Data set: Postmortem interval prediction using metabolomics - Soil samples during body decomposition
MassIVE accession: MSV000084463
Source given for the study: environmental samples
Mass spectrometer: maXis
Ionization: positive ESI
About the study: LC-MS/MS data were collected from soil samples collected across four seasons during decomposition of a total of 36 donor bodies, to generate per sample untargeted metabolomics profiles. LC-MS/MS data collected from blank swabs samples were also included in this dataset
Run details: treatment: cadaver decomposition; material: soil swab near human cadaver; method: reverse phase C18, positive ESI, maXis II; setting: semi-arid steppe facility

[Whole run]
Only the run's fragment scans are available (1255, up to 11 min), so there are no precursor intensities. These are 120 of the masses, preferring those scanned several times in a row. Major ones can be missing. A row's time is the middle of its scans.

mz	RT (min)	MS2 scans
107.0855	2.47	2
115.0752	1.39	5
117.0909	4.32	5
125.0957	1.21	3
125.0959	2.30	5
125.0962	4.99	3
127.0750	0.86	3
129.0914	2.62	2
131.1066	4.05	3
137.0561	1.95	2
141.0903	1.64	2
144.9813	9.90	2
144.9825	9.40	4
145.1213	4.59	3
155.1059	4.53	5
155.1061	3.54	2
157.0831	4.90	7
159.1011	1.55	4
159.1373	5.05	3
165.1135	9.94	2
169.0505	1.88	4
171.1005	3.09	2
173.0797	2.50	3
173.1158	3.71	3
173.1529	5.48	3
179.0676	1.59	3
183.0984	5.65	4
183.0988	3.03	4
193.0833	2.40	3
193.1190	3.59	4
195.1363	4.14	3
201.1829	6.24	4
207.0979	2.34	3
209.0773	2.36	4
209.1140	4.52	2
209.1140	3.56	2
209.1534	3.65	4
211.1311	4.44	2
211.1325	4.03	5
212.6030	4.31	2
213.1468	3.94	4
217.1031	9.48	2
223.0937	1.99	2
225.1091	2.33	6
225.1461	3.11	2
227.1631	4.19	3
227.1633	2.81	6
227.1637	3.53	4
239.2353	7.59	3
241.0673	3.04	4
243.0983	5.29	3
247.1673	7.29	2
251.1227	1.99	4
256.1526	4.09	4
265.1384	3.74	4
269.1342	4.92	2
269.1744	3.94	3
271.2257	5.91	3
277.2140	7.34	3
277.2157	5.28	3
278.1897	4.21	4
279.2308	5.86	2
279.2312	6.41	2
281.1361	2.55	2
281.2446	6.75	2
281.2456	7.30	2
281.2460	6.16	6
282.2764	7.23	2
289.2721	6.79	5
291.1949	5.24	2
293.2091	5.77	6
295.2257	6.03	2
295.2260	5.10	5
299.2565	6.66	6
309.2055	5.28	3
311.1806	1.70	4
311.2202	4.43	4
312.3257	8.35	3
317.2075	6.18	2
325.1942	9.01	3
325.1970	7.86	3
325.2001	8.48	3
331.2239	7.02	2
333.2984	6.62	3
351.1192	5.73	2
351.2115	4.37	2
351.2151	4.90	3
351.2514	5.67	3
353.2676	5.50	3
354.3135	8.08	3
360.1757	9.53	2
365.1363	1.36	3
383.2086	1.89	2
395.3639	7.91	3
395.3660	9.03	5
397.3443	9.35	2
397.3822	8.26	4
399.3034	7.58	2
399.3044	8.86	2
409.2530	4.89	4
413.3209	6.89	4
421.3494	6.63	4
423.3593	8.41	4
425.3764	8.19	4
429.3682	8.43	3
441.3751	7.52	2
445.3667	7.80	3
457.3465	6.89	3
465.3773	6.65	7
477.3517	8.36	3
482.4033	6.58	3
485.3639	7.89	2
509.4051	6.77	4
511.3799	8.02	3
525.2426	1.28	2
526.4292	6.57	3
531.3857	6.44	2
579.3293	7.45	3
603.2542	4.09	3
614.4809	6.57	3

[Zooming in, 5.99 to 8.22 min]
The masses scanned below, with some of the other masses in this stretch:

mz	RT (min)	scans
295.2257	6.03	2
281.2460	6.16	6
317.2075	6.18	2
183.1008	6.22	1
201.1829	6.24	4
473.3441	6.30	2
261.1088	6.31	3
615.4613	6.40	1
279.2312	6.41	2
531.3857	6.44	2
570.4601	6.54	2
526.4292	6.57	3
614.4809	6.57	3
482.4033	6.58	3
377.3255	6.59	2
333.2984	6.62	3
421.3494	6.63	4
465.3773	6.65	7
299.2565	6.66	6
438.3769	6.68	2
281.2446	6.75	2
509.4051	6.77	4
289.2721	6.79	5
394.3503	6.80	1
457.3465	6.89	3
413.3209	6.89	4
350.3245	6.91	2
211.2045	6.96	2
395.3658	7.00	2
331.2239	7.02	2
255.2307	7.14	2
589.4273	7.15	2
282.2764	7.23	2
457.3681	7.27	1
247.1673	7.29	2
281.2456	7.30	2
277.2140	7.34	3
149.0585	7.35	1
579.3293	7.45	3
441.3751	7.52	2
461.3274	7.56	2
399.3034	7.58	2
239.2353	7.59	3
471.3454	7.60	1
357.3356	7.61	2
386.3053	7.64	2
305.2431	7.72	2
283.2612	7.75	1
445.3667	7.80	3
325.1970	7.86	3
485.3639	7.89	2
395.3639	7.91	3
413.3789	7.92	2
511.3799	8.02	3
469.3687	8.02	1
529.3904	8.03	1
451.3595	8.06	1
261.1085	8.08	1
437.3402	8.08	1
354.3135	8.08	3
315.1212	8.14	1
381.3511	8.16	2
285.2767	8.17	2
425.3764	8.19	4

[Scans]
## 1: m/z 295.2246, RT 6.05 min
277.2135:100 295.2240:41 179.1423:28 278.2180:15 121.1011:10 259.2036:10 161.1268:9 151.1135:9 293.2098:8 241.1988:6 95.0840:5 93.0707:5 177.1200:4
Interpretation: Ion C18H31O3+, likely [M+H]+ of C18H30O3; structure open. (p = 0.95). Likely class: Fatty Acyls.
Peak formulas, by exact mass: 93.0707: C7H9+ | 95.0840: C7H11+ | 121.1011: C9H13+ | 151.1135: C10H15O+ | 179.1423: C12H19O+ | 259.2036: C18H27O+ | 277.2135: C18H29O2+ | 295.2240: C18H31O3+ precursor

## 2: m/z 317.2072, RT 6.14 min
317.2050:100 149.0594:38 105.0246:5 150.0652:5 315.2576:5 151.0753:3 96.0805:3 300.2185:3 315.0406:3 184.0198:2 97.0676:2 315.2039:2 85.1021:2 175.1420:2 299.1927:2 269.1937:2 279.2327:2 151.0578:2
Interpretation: Ion C18H30NaO3+, likely [M+Na]+ of C18H30O3; structure open. This ion alone may not settle the call. (p = 0.83).
Peak formulas, by exact mass: 85.1021: C6H13+ | 149.0594: C9H9O2+ | 151.0753: C9H11O2+ | 317.2050: C18H30NaO3+ precursor

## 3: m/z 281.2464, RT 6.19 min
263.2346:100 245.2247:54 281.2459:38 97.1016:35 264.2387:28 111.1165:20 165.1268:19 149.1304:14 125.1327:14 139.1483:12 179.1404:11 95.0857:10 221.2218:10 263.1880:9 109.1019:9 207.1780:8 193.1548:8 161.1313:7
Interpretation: The ion is C18H33O2+. (p = 1.00). Likely class: Fatty Acyls.
Peak formulas, by exact mass: 95.0857: C7H11+ | 97.1016: C7H13+ | 109.1019: C8H13+ | 111.1165: C8H15+ | 125.1327: C9H17+ | 139.1483: C10H19+ | 165.1268: C11H17O+ | 245.2247: C18H29+ | 263.2346: C18H31O+ | 281.2459: C18H33O2+ precursor

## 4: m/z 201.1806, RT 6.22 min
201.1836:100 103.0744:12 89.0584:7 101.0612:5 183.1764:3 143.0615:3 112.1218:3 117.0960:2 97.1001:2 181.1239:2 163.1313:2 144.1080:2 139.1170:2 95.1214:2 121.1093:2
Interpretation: No confident formula. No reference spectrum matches.

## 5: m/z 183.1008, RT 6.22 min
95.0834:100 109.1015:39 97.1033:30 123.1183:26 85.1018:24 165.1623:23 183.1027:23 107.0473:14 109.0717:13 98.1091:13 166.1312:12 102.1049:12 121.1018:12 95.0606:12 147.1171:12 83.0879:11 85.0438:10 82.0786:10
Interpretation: Ion formula probably C10H15O3+.

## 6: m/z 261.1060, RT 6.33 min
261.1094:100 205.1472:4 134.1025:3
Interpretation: The ion is C13H18NaO4+. This ion alone may not settle the call.

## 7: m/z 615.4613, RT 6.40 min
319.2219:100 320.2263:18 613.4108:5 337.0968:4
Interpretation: Ion formula probably C36H64NaO6+. (p = 0.86).
Peak formulas, by exact mass: 319.2219: C18H32NaO3+

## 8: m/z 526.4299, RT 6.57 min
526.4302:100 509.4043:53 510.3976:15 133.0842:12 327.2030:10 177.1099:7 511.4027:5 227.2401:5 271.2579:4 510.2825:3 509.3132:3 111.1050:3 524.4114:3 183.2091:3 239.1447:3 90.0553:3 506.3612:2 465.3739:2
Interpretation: The ion is C27H60NO8+. (p = 0.98). Likely class: Organooxygen compounds.
Peak formulas, by exact mass: 183.2091: C13H27+ | 327.2030: C14H31O8+ | 465.3739: C25H53O7+ | 509.4043: C27H57O8+ | 510.3976: C26H56NO8+ | 526.4302: C27H60NO8+ precursor

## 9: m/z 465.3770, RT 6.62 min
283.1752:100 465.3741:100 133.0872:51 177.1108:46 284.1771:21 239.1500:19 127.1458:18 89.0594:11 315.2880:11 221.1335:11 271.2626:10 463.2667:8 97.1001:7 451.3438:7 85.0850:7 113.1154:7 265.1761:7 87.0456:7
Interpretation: Ion C25H53O7+, likely [M+H]+ of C25H52O7; structure open. (p = 0.93).
Structure candidates for C25H52O7 [M+H]+, most likely first: CCCCCCCCCCCCCOCCOCCOCCOCCOCCOCCO (21%) | CC(C)CCCCCCCCCCOCCOCCOCCOCCOCCOCCO (12%) | something else (67%)
Peak formulas, by exact mass: 87.0456: C4H7O2+ | 97.1001: C7H13+ | 239.1500: C10H23O6+ | 271.2626: C17H35O2+ | 283.1752: C12H27O7+ | 315.2880: C19H39O3+ | 465.3741: C25H53O7+ precursor

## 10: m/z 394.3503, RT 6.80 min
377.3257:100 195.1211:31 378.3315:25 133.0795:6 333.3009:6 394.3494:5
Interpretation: Ion C21H48NO5+, likely [M+NH4]+ of C21H44O5; structure open. (p = 0.94).
Structure candidates for C21H44O5 [M+NH4]+, most likely first: 2-[2-[2-(2-tridecoxyethoxy)ethoxy]ethoxy]ethanol, CCCCCCCCCCCCCOCCOCCOCCOCCO (24%) | 2-[2-[2-[2-(11-methyldodecoxy)ethoxy]ethoxy]ethoxy]ethanol, CC(C)CCCCCCCCCCOCCOCCOCCOCCO (10%) | CCCCCCCCCC(C)CCOCCOCCOCCOCCO (in silico) (3%) | something else (63%)
Peak formulas, by exact mass: 195.1211: C8H19O5+ | 333.3009: C19H41O4+ | 377.3257: C21H45O5+ | 394.3494: C21H48NO5+ precursor

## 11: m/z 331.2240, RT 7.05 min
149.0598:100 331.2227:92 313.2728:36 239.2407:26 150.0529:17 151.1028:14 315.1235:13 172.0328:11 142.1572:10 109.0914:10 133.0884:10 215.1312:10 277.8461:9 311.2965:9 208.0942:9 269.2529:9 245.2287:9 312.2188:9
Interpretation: Ion formula probably C19H32NaO3+. This ion alone may not settle the call.

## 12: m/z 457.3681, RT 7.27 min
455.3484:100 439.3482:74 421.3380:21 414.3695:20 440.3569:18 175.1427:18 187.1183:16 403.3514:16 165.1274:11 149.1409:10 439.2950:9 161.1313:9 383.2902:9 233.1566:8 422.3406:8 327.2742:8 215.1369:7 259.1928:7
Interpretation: Ion formula probably C30H49O3+.

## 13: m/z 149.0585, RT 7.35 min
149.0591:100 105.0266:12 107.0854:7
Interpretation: Ion formula probably C9H9O2+. Possibly formed in the source.

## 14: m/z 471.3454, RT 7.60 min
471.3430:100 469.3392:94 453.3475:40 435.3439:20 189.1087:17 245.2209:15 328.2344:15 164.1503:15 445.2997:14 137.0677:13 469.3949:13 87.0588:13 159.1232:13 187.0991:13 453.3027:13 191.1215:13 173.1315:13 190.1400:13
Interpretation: Ion formula probably C30H47O4+. This scan alone may not settle the call. Some main peaks are unassigned, so the spectrum may be mixed.

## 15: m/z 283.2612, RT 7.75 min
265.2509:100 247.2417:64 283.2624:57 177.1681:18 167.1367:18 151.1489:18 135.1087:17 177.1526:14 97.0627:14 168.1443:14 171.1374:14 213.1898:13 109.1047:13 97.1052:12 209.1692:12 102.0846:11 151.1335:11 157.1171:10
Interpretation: The ion is C18H35O2+. (p = 0.93).
Structure candidates for C18H34O2 [M+H]+, most likely first: 5-tetradecyloxolan-2-one, CCCCCCCCCCCCCCC1CCC(=O)O1 (23%) | something else (77%)
Peak formulas, by exact mass: 151.1489: C11H19+ | 171.1374: C10H19O2+ | 247.2417: C18H31+ | 265.2509: C18H33O+ | 283.2624: C18H35O2+ precursor

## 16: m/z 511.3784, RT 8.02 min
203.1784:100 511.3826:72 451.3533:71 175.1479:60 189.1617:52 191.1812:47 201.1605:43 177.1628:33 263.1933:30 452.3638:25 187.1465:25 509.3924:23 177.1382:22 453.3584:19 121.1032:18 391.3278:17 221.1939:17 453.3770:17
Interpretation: The ion is C33H51O4+. (p = 0.93). Likely class: Prenol lipids.
Peak formulas, by exact mass: 175.1479: C13H19+ | 177.1628: C13H21+ | 187.1465: C14H19+ | 189.1617: C14H21+ | 191.1812: C14H23+ | 203.1784: C15H23+ | 451.3533: C31H47O2+ | 453.3770: C31H49O2+ | 511.3826: C33H51O4+ precursor

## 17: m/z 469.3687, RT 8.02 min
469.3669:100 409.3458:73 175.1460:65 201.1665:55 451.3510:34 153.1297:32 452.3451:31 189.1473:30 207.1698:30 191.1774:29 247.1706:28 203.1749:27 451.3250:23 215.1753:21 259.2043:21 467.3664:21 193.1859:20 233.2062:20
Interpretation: Ion formula probably C31H49O3+. This scan alone may not settle the call. Some main peaks are unassigned, so the spectrum may be mixed.

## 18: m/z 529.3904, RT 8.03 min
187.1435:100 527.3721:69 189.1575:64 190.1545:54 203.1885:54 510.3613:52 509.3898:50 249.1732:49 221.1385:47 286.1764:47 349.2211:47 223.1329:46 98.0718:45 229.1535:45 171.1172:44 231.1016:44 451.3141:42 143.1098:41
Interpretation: Ion formula probably C33H53O5+. This ion alone may not settle the call. Some main peaks are unassigned, so the spectrum may be mixed.

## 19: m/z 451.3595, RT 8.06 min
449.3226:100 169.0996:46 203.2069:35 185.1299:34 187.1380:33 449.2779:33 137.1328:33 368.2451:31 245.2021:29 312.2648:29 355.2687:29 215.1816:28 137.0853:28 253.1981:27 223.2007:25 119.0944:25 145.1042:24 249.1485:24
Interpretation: Ion formula probably C31H47O2+. This scan alone may not settle the call. Some main peaks are unassigned, so the spectrum may be mixed.

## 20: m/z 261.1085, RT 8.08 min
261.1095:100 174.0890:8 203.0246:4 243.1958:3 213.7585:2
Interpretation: Ion formula probably C13H18NaO4+. This ion alone may not settle the call.

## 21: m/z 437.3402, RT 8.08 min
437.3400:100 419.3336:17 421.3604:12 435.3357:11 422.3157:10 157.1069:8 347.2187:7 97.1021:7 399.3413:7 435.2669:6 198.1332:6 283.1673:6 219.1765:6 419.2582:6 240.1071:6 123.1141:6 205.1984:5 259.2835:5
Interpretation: Ion formula probably C30H45O2+.

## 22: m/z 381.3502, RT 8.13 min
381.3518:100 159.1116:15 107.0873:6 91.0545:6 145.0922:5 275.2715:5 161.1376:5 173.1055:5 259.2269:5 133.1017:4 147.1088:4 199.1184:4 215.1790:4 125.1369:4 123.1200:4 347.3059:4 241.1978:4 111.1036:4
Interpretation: The ion is C28H45+. This scan alone may not settle the call.

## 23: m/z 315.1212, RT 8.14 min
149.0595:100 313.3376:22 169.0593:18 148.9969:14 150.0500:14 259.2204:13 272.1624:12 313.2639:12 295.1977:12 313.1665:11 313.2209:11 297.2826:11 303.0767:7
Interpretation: The ion is C18H19O5+. This scan alone may not settle the call. Some main peaks are unassigned, so the spectrum may be mixed.

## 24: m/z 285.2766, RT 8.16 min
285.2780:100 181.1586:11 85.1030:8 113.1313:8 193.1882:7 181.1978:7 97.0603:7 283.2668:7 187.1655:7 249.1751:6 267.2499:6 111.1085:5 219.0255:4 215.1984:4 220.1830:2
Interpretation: Ion formula probably C18H37O2+. This scan alone may not settle the call.

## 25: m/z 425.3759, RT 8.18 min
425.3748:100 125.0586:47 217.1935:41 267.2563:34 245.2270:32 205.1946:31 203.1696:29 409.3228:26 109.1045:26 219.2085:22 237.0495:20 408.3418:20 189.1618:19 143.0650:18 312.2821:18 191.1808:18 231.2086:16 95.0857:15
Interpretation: Ion formula probably C30H49O+. Some main peaks are unassigned, so the spectrum may be mixed.

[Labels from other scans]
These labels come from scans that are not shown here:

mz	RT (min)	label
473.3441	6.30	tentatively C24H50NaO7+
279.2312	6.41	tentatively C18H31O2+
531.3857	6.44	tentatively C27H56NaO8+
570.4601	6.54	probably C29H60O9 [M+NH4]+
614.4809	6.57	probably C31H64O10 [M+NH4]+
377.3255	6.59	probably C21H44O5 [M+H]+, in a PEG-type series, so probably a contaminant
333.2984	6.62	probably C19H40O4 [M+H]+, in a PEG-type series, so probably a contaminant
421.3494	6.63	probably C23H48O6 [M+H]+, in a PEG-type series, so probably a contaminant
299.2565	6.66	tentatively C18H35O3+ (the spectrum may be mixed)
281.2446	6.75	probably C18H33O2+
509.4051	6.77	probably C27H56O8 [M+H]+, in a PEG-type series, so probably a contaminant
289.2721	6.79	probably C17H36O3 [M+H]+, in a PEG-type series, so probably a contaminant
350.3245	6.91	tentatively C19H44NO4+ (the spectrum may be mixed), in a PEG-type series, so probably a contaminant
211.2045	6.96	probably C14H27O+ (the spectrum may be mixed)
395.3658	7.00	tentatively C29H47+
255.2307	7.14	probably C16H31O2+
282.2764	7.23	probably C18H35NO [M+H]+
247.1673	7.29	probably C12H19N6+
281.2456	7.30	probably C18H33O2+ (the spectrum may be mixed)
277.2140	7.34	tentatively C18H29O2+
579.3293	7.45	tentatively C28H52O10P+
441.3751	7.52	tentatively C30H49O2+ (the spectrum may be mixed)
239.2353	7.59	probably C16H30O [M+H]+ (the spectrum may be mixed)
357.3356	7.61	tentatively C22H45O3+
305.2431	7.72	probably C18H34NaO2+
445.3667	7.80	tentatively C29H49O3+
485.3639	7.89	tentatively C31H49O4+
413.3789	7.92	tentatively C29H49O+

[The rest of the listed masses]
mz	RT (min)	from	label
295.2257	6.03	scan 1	probably C18H30O3 [M+H]+
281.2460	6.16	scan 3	C18H33O2+
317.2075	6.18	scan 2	probably C18H30O3 [M+Na]+
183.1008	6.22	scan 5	tentatively C10H15O3+
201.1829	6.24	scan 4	unknown
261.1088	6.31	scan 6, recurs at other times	probably C13H18NaO4+ (perhaps background, or a peak's tail)
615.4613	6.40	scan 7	tentatively C36H64NaO6+
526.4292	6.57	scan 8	C27H60NO8+, in a PEG-type series, so probably a contaminant
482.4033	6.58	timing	probably [M+NH4]+ of the molecule that gives 465.3773 (C25H52O7), in a PEG-type series, so probably a contaminant
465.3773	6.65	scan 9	probably C25H52O7 [M+H]+, in a PEG-type series, so probably a contaminant
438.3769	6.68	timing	probably [M+NH4]+ of the molecule that gives 421.3494 (C23H48O6), in a PEG-type series, so probably a contaminant
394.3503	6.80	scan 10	probably C21H44O5 [M+NH4]+, in a PEG-type series, so probably a contaminant
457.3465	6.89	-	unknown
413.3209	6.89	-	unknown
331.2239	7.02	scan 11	tentatively C19H32NaO3+
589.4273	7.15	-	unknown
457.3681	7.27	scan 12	tentatively C30H49O3+
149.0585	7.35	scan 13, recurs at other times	tentatively C9H9O2+ (perhaps background, or a peak's tail)
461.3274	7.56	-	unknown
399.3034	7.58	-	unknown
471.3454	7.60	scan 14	tentatively C30H47O4+ (the spectrum may be mixed)
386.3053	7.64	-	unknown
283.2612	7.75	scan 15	C18H35O2+
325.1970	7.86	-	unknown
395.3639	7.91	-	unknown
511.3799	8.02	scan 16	C33H51O4+
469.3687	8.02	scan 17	tentatively C31H49O3+ (the spectrum may be mixed)
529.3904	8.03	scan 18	tentatively C33H53O5+ (the spectrum may be mixed)
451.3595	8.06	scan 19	tentatively C31H47O2+ (the spectrum may be mixed)
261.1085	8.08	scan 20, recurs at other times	tentatively C13H18NaO4+ (perhaps background, or a peak's tail)
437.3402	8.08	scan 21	tentatively C30H45O2+
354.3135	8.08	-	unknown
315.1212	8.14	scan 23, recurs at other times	probably C18H19O5+ (the spectrum may be mixed) (perhaps background, or a peak's tail)
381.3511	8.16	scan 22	probably C28H45+
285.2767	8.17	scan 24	tentatively C18H37O2+
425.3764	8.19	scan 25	tentatively C30H49O+ (the spectrum may be mixed)

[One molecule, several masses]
- At 6.63 min, 2 masses probably come from one molecule, C23H48O6, in a PEG-type series, so probably a contaminant: 421.3494 [M+H]+ and 438.3769 [M+NH4]+.
- At 6.65 min, 2 masses probably come from one molecule, C25H52O7, in a PEG-type series, so probably a contaminant: 465.3773 [M+H]+ and 482.4033 [M+NH4]+.